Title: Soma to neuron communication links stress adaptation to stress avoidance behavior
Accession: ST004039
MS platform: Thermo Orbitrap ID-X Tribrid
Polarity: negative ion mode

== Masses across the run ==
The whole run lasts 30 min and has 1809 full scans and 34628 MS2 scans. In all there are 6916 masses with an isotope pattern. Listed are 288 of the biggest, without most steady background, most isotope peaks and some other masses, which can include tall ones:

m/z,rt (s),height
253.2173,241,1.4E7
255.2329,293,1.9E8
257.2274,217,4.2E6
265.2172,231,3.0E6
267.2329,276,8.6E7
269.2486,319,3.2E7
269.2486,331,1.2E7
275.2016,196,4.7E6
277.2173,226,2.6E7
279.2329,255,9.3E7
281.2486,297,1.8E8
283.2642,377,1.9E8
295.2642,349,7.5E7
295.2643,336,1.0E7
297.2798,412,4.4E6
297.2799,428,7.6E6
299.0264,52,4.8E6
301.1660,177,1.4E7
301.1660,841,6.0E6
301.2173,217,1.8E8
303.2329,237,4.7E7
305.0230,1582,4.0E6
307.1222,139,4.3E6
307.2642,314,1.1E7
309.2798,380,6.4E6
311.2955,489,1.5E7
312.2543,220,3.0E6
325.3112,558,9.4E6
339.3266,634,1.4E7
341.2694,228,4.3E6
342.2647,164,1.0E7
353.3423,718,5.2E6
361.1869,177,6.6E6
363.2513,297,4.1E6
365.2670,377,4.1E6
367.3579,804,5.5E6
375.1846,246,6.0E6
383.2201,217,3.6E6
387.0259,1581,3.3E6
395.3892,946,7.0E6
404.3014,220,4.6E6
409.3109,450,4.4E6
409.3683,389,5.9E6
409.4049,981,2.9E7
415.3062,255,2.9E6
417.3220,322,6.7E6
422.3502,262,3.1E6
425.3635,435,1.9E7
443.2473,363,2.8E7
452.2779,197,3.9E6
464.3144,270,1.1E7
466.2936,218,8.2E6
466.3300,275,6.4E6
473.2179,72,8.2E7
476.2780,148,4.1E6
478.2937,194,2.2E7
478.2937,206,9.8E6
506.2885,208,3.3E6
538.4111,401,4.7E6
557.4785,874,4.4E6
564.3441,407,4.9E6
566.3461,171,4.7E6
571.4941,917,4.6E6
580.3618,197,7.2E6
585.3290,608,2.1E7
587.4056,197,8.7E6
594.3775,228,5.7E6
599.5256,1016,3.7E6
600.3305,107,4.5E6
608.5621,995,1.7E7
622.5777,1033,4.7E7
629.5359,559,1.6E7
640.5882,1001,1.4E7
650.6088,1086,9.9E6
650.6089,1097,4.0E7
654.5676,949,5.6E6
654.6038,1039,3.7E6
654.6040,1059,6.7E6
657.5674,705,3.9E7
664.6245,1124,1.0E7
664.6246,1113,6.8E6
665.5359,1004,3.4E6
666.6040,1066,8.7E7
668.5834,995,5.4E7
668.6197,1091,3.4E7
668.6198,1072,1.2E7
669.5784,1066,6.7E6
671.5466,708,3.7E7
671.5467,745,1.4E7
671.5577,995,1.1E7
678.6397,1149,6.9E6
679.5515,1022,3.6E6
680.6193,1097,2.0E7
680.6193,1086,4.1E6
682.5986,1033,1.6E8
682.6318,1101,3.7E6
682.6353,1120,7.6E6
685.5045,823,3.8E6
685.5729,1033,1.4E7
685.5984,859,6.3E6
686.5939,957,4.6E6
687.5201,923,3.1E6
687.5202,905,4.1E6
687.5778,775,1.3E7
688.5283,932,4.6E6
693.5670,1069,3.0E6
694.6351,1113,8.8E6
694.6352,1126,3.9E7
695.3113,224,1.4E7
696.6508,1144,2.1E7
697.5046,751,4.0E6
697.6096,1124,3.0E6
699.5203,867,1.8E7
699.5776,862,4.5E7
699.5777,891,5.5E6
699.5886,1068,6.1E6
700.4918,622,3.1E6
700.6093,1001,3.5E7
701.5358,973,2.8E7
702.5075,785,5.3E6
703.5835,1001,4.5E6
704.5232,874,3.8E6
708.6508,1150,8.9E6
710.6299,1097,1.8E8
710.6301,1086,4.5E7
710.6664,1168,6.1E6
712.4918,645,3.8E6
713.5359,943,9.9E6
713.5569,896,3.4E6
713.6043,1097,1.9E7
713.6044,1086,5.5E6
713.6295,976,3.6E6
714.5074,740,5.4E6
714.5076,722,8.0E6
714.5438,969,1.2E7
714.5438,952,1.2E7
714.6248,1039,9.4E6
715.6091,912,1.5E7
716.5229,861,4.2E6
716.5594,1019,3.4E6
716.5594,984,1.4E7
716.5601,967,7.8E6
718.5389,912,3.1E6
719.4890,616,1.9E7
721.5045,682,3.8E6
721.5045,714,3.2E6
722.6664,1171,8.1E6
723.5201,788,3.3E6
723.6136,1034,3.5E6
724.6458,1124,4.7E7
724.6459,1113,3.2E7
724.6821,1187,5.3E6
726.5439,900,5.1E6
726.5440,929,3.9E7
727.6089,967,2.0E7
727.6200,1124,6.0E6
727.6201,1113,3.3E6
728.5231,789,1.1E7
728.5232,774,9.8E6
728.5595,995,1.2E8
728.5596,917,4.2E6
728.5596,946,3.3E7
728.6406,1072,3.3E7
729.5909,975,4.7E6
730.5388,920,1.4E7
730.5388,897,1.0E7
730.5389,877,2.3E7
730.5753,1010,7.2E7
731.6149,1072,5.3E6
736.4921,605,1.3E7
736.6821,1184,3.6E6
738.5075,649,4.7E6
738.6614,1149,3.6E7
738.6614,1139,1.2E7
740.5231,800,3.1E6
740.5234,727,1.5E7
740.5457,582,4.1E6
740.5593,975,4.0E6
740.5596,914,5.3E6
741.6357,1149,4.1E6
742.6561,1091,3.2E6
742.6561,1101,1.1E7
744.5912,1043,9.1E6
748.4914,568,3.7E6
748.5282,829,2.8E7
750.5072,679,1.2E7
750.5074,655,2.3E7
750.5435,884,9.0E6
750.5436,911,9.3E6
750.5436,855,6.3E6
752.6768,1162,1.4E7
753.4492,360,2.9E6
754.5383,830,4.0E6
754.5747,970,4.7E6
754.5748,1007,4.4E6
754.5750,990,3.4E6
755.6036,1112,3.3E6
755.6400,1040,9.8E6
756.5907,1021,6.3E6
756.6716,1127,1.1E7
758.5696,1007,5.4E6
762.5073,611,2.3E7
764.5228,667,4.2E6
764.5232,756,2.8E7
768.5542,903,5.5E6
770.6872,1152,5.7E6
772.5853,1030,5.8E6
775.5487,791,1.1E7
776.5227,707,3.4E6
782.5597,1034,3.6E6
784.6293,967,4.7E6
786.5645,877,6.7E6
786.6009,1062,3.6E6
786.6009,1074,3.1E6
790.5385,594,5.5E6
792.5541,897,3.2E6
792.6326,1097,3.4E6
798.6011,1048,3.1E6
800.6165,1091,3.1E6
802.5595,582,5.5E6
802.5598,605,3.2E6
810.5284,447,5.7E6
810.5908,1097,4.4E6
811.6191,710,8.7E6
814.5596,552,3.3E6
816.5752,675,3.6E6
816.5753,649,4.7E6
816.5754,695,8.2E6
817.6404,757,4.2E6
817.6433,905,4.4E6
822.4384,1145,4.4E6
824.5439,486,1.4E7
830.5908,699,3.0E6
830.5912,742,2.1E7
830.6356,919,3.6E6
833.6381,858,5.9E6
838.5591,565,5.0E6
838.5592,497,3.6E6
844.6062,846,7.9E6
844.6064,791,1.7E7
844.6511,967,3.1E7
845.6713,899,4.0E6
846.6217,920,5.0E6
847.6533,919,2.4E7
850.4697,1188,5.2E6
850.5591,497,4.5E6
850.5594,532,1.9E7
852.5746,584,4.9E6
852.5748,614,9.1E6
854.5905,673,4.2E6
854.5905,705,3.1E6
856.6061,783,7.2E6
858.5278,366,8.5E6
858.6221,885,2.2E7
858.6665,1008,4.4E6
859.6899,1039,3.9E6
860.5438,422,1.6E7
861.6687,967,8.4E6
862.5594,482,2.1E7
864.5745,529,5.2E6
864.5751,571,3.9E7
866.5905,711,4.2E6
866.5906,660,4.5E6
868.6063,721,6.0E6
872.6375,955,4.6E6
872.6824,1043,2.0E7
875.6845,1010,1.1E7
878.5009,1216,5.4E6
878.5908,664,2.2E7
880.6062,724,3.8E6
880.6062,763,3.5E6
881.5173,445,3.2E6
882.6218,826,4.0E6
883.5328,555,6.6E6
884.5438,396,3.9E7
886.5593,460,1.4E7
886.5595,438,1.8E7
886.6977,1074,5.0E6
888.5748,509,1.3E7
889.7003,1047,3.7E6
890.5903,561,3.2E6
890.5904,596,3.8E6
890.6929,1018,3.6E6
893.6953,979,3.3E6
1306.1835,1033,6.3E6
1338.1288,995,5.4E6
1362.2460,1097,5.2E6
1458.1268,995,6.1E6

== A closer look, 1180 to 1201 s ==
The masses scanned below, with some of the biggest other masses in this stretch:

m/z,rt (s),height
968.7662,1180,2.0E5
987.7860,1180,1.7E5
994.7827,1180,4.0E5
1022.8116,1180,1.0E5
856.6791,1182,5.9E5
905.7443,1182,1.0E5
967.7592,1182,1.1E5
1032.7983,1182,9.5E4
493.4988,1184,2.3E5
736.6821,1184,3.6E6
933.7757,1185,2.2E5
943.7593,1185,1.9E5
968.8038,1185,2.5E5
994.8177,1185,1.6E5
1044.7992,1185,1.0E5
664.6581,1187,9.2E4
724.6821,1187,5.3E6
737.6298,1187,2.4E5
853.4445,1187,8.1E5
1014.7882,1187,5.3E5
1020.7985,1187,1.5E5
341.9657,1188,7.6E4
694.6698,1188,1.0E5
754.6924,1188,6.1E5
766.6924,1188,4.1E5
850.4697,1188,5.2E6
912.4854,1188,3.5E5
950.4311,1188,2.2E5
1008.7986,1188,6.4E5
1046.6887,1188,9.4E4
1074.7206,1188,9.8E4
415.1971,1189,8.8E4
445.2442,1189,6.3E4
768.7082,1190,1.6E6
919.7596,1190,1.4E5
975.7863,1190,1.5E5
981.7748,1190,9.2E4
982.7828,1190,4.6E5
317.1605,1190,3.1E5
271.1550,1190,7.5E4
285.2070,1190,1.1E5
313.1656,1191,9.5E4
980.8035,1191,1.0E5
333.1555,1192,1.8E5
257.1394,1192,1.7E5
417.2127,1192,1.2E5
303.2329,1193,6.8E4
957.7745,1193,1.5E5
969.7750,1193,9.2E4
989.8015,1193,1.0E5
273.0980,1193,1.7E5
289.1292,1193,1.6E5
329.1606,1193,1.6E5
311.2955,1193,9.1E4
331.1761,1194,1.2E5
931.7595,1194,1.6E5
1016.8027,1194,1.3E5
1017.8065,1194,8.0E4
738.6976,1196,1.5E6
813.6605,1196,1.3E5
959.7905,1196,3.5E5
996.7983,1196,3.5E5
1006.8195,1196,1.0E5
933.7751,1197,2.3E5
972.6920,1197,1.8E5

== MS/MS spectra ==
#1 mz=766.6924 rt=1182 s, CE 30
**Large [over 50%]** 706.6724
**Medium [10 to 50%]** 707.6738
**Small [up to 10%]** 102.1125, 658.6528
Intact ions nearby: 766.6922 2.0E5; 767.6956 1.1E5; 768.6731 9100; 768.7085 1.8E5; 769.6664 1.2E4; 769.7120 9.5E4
Ion formula C47H92NO6-; adduct and structure open. Class: Sphingolipids.
Peak formulas, by exact mass:
658.6528 C44H84NO2-
706.6724 C45H88NO4-

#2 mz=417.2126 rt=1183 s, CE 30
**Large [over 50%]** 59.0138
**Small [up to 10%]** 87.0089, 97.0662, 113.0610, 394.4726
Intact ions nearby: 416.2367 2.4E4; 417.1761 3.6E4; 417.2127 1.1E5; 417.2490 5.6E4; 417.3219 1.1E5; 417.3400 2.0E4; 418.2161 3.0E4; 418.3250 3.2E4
Ion formula C20H33O9-; adduct and structure open.
Peak formulas, by exact mass:
59.0138 C2H3O2-
87.0089 C3H3O3-
97.0662 C6H9O-
113.0610 C6H9O2-

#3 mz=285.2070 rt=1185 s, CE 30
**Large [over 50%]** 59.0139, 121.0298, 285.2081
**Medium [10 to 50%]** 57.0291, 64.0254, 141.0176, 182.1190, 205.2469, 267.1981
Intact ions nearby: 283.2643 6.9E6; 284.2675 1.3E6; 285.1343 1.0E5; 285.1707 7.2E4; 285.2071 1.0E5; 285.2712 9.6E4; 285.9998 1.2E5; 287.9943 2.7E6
Ion formula C16H29O4-; adduct and structure open. A better scan would help confirm this. The spectrum may be mixed.
Peak formulas, by exact mass:
59.0139 C2H3O2-
121.0298 C7H5O2-
285.2081 C16H29O4- (precursor)

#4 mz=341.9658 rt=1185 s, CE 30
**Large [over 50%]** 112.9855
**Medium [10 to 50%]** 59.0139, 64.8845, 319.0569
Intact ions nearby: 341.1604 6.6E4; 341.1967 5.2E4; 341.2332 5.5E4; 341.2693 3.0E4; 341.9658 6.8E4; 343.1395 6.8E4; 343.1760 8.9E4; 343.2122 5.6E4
Reads as inorganic or metal-containing ion. The spectrum may be mixed.

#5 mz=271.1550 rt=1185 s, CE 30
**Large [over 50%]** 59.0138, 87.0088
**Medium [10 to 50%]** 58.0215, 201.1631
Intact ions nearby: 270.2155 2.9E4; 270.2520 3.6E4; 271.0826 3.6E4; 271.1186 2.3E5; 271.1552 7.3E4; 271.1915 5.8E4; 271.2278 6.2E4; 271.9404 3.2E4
Ion formula C14H23O5-; adduct and structure open.
Peak formulas, by exact mass:
59.0138 C2H3O2-
87.0088 C3H3O3-

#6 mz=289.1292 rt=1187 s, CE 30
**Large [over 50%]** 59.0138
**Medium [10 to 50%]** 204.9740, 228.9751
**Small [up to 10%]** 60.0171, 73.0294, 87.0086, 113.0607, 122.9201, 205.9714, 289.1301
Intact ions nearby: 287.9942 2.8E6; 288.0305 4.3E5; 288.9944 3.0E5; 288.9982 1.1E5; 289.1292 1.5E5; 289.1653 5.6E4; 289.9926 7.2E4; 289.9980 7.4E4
Ion formula C13H21O7-; adduct and structure open. This ion alone may not settle the call.
Peak formulas, by exact mass:
59.0138 C2H3O2-
73.0294 C3H5O2-
87.0086 C3H3O3-
113.0607 C6H9O2-
289.1301 C13H21O7- (precursor)

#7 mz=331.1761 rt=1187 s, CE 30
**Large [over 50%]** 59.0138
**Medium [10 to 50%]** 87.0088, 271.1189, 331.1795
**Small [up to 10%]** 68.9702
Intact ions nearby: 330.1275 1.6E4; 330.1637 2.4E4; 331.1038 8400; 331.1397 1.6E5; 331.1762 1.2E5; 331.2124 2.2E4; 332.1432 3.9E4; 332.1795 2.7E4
Ion formula C16H27O7-; adduct and structure open.
Peak formulas, by exact mass:
59.0138 C2H3O2-
87.0088 C3H3O3-
271.1189 C13H19O6-
331.1795 C16H27O7- (precursor)

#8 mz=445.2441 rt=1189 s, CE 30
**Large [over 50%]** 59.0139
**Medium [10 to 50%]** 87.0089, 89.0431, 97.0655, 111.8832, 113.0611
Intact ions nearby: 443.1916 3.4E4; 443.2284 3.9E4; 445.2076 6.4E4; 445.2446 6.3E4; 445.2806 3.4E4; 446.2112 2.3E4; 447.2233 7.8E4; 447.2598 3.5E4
Ion formula C22H37O9-; adduct and structure open.
Peak formulas, by exact mass:
59.0139 C2H3O2-
87.0089 C3H3O3-
97.0655 C6H9O-
113.0611 C6H9O2-

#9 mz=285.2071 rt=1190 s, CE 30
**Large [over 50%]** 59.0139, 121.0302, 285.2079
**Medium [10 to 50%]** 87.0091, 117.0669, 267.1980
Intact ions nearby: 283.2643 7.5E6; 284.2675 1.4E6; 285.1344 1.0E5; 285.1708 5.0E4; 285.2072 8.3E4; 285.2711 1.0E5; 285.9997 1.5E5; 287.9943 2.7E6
Ion formula C16H29O4-; adduct and structure open.
Peak formulas, by exact mass:
59.0139 C2H3O2-
87.0091 C3H3O3-
121.0302 C7H5O2-
285.2079 C16H29O4- (precursor)

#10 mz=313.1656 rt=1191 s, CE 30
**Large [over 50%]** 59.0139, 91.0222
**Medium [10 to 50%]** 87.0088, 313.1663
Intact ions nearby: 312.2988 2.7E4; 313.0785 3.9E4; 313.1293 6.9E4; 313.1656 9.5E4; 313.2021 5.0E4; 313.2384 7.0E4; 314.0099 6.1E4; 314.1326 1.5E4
Ion formula C16H25O6-; adduct and structure open. This ion alone may not settle the call.
Peak formulas, by exact mass:
59.0139 C2H3O2-
87.0088 C3H3O3-
313.1663 C16H25O6- (precursor)

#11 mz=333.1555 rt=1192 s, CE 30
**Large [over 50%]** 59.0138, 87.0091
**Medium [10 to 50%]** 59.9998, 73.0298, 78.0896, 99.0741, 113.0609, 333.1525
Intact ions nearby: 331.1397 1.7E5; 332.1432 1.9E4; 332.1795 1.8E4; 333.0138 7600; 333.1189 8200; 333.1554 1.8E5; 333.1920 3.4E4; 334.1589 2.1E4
Ion formula C15H25O8-; adduct and structure open.
Peak formulas, by exact mass:
59.0138 C2H3O2-
73.0298 C3H5O2-
87.0091 C3H3O3-
113.0609 C6H9O2-
333.1525 C15H25O8- (precursor)

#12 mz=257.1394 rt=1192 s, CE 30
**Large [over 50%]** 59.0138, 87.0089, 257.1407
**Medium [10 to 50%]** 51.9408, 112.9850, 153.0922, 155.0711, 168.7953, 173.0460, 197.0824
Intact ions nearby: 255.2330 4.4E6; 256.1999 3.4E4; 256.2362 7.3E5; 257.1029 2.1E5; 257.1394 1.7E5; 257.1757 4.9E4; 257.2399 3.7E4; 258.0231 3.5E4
Best ion formula, uncertain: C13H21O5-. The spectrum may be mixed.
Peak formulas, by exact mass:
59.0138 C2H3O2-
87.0089 C3H3O3-
153.0922 C9H13O2-
155.0711 C8H11O3-
173.0460 C7H9O5-
197.0824 C10H13O4-
257.1407 C13H21O5- (precursor)

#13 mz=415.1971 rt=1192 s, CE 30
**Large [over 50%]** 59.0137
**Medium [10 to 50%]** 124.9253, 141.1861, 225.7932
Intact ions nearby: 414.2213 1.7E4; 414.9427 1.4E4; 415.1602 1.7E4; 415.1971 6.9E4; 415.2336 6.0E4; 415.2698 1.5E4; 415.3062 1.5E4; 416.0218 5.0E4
Best ion formula, uncertain: C20H31O9-. A better scan would help confirm this. The spectrum may be mixed.
Peak formulas, by exact mass:
59.0137 C2H3O2-

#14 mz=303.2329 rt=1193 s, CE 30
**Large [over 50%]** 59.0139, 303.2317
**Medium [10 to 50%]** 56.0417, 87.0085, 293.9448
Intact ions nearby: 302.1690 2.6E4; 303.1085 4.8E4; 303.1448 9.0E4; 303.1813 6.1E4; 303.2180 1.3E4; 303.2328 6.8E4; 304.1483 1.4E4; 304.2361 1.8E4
Ion C20H31O2-, likely [M-H]- of C20H32O2; structure open. A better scan would help confirm this. The spectrum may be mixed.
Peak formulas, by exact mass:
59.0139 C2H3O2-
303.2317 C20H31O2- (precursor)

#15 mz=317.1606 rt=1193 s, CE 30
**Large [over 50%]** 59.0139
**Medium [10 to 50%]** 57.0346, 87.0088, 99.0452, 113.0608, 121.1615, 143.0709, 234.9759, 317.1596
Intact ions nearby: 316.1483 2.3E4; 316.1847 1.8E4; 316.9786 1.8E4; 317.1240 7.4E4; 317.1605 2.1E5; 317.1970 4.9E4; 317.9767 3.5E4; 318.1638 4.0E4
Ion formula C15H25O7-; adduct and structure open.
Peak formulas, by exact mass:
57.0346 C3H5O-
59.0139 C2H3O2-
87.0088 C3H3O3-
99.0452 C5H7O2-
113.0608 C6H9O2-
143.0709 C7H11O3-
317.1596 C15H25O7- (precursor)

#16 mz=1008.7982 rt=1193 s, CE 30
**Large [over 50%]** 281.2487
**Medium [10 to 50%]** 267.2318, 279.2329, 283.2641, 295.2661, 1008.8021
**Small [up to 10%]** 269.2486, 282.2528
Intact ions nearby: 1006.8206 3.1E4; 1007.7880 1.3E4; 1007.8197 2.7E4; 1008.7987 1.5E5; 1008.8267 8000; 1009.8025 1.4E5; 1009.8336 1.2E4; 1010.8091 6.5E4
Ion C59H111NO9P-, likely [M-H]- of C59H112NO9P; structure open.
Peak formulas, by exact mass:
269.2486 C17H33O2-
279.2329 C18H31O2-
281.2487 C18H33O2-
283.2641 C18H35O2-
1008.8021 C59H111NO9P- (precursor)

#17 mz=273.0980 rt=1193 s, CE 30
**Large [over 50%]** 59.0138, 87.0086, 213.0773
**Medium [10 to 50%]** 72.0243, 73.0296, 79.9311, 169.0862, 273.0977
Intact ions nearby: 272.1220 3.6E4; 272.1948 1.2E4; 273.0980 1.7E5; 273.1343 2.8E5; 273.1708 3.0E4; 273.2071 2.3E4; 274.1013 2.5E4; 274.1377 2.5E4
Ion formula C12H17O7-; adduct and structure open.
Peak formulas, by exact mass:
59.0138 C2H3O2-
73.0296 C3H5O2-
87.0086 C3H3O3-
169.0862 C9H13O3-
213.0773 C10H13O5-
273.0977 C12H17O7- (precursor)

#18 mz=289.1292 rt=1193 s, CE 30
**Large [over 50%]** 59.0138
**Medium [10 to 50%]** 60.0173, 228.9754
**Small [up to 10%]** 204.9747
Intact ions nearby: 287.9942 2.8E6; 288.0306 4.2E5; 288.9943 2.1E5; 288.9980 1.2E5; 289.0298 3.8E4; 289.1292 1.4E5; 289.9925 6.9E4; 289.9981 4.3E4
Best ion formula, uncertain: C13H21O7-. This ion alone may not settle the call. The spectrum may be mixed.
Peak formulas, by exact mass:
59.0138 C2H3O2-

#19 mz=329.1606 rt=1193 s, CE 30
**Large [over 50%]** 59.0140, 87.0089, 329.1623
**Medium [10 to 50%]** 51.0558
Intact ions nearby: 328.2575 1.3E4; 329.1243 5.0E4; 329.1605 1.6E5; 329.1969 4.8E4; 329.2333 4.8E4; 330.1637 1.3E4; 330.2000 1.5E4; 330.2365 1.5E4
Best ion formula, uncertain: C16H25O7-.
Peak formulas, by exact mass:
59.0140 C2H3O2-
87.0089 C3H3O3-
329.1623 C16H25O7- (precursor)

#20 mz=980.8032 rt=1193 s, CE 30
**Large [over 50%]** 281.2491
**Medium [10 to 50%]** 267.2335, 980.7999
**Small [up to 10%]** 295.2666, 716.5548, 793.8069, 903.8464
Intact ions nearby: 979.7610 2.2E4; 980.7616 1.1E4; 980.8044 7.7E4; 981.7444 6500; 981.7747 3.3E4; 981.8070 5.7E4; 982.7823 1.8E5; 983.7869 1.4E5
Ion C58H111NO8P-, likely [M-H]- of C58H112NO8P; structure open. A better scan would help confirm this.
Peak formulas, by exact mass:
267.2335 C17H31O2-
281.2491 C18H33O2-
980.7999 C58H111NO8P- (precursor)
Ranked candidates for C58H112NO8P [M-H]-:
CCCCCCCCC=CCCCCCCCC(=O)OC(COC=CCCCCCCCCCCCCC(C)C)COP(=O)(O)OCCNC(=O)CCCCCCCCCCCCCCCCC 12%
other 88%

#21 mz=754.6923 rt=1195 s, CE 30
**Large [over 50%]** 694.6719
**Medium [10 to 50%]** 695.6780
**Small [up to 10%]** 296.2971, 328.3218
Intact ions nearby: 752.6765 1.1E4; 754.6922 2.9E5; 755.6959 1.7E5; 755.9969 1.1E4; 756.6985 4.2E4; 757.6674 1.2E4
[M+CH3COO]- of Cer 44:0;O3, C44H89NO4.
Peak formulas, by exact mass:
328.3218 C20H42NO2-
694.6719 C44H88NO4-

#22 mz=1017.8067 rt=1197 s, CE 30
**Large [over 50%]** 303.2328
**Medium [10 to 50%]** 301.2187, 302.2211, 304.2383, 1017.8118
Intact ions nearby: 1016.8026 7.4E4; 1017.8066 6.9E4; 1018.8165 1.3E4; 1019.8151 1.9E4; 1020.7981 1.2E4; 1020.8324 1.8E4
Likely the lipid PE 56:5 (C61H112NO8P, [M-H]-). What was isolated is the M+1 isotope of that ion.

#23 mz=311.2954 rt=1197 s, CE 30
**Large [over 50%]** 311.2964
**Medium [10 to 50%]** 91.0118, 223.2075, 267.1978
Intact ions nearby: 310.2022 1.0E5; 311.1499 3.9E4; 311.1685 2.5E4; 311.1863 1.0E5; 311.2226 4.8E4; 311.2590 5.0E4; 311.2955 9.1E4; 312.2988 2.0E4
Ion formula C20H39O2-; adduct and structure open. Class: Prenol lipids.
Peak formulas, by exact mass:
223.2075 C15H27O-
311.2964 C20H39O2- (precursor)

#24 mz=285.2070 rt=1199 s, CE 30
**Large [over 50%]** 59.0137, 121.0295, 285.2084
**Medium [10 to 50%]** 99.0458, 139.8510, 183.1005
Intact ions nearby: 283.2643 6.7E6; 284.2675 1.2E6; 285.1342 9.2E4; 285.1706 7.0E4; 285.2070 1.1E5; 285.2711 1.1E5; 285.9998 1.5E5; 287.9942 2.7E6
Ion formula C16H29O4-; adduct and structure open.
Peak formulas, by exact mass:
59.0137 C2H3O2-
99.0458 C5H7O2-
121.0295 C7H5O2-
285.2084 C16H29O4- (precursor)

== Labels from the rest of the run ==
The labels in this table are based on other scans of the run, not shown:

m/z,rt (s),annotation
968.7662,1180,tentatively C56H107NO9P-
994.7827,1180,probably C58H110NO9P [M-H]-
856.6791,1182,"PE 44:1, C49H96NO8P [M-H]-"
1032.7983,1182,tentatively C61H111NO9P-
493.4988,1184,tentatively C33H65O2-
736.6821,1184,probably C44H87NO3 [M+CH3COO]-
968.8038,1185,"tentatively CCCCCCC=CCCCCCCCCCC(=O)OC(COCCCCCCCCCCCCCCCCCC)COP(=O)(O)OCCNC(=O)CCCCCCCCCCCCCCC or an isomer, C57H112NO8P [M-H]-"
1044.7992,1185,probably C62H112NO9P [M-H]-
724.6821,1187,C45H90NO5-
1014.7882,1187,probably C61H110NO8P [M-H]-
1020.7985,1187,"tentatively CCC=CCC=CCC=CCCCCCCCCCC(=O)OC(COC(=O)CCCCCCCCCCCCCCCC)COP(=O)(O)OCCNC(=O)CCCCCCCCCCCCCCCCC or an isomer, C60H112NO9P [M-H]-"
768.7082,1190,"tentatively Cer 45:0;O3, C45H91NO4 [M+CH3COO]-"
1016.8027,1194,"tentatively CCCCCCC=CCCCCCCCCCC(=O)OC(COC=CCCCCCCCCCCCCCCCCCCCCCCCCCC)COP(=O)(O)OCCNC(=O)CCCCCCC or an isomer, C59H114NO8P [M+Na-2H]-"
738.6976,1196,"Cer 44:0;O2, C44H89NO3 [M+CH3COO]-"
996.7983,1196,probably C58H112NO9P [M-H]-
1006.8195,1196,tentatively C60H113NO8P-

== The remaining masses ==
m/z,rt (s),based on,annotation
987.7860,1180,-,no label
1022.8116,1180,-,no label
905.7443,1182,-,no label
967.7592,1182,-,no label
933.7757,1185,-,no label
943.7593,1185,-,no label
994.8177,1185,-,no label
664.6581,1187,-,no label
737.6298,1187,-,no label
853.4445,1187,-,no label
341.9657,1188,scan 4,probably an inorganic or metal-containing ion
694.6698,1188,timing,probably [M-H]- of the molecule that gives 754.6924 (Cer 44:0;O3)
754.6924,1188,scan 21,"Cer 44:0;O3, C44H89NO4 [M+CH3COO]-"
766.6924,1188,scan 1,C47H92NO6-
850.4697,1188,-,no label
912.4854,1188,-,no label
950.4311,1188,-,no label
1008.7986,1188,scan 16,probably C59H112NO9P [M-H]-
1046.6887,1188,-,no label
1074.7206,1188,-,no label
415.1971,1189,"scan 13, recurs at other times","tentatively C20H31O9- (the spectrum may be mixed) (perhaps background, or a peak's tail)"
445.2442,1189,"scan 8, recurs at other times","C22H37O9- (perhaps background, or a peak's tail)"
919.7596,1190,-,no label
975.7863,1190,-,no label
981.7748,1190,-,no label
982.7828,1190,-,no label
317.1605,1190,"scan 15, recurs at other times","C15H25O7- (perhaps background, or a peak's tail)"
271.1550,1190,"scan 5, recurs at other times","C14H23O5- (perhaps background, or a peak's tail)"
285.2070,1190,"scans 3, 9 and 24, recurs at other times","probably C16H29O4- (the spectrum may be mixed) (perhaps background, or a peak's tail)"
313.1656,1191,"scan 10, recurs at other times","probably C16H25O6- (perhaps background, or a peak's tail)"
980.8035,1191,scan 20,probably C58H112NO8P [M-H]-
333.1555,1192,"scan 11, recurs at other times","C15H25O8- (perhaps background, or a peak's tail)"
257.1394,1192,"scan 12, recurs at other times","tentatively C13H21O5- (the spectrum may be mixed) (perhaps background, or a peak's tail)"
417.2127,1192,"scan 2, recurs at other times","C20H33O9- (perhaps background, or a peak's tail)"
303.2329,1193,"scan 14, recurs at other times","probably C20H32O2 [M-H]- (the spectrum may be mixed) (perhaps background, or a peak's tail)"
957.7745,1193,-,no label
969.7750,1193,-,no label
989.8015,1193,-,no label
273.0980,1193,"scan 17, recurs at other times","C12H17O7- (perhaps background, or a peak's tail)"
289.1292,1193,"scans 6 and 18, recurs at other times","probably C13H21O7- (perhaps background, or a peak's tail)"
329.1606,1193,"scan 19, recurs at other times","tentatively C16H25O7- (perhaps background, or a peak's tail)"
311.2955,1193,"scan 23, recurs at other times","C20H39O2- (perhaps background, or a peak's tail)"
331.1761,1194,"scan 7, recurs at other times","C16H27O7- (perhaps background, or a peak's tail)"
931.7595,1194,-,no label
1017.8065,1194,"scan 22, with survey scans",probably an isotope peak of 1016.8027
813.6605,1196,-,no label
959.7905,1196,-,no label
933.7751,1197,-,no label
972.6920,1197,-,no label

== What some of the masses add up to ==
- At 1188 s, 2 masses probably come from one molecule, Cer 44:0;O3 (C44H89NO4): 754.6924 [M+CH3COO]- and 694.6698 [M-H]-.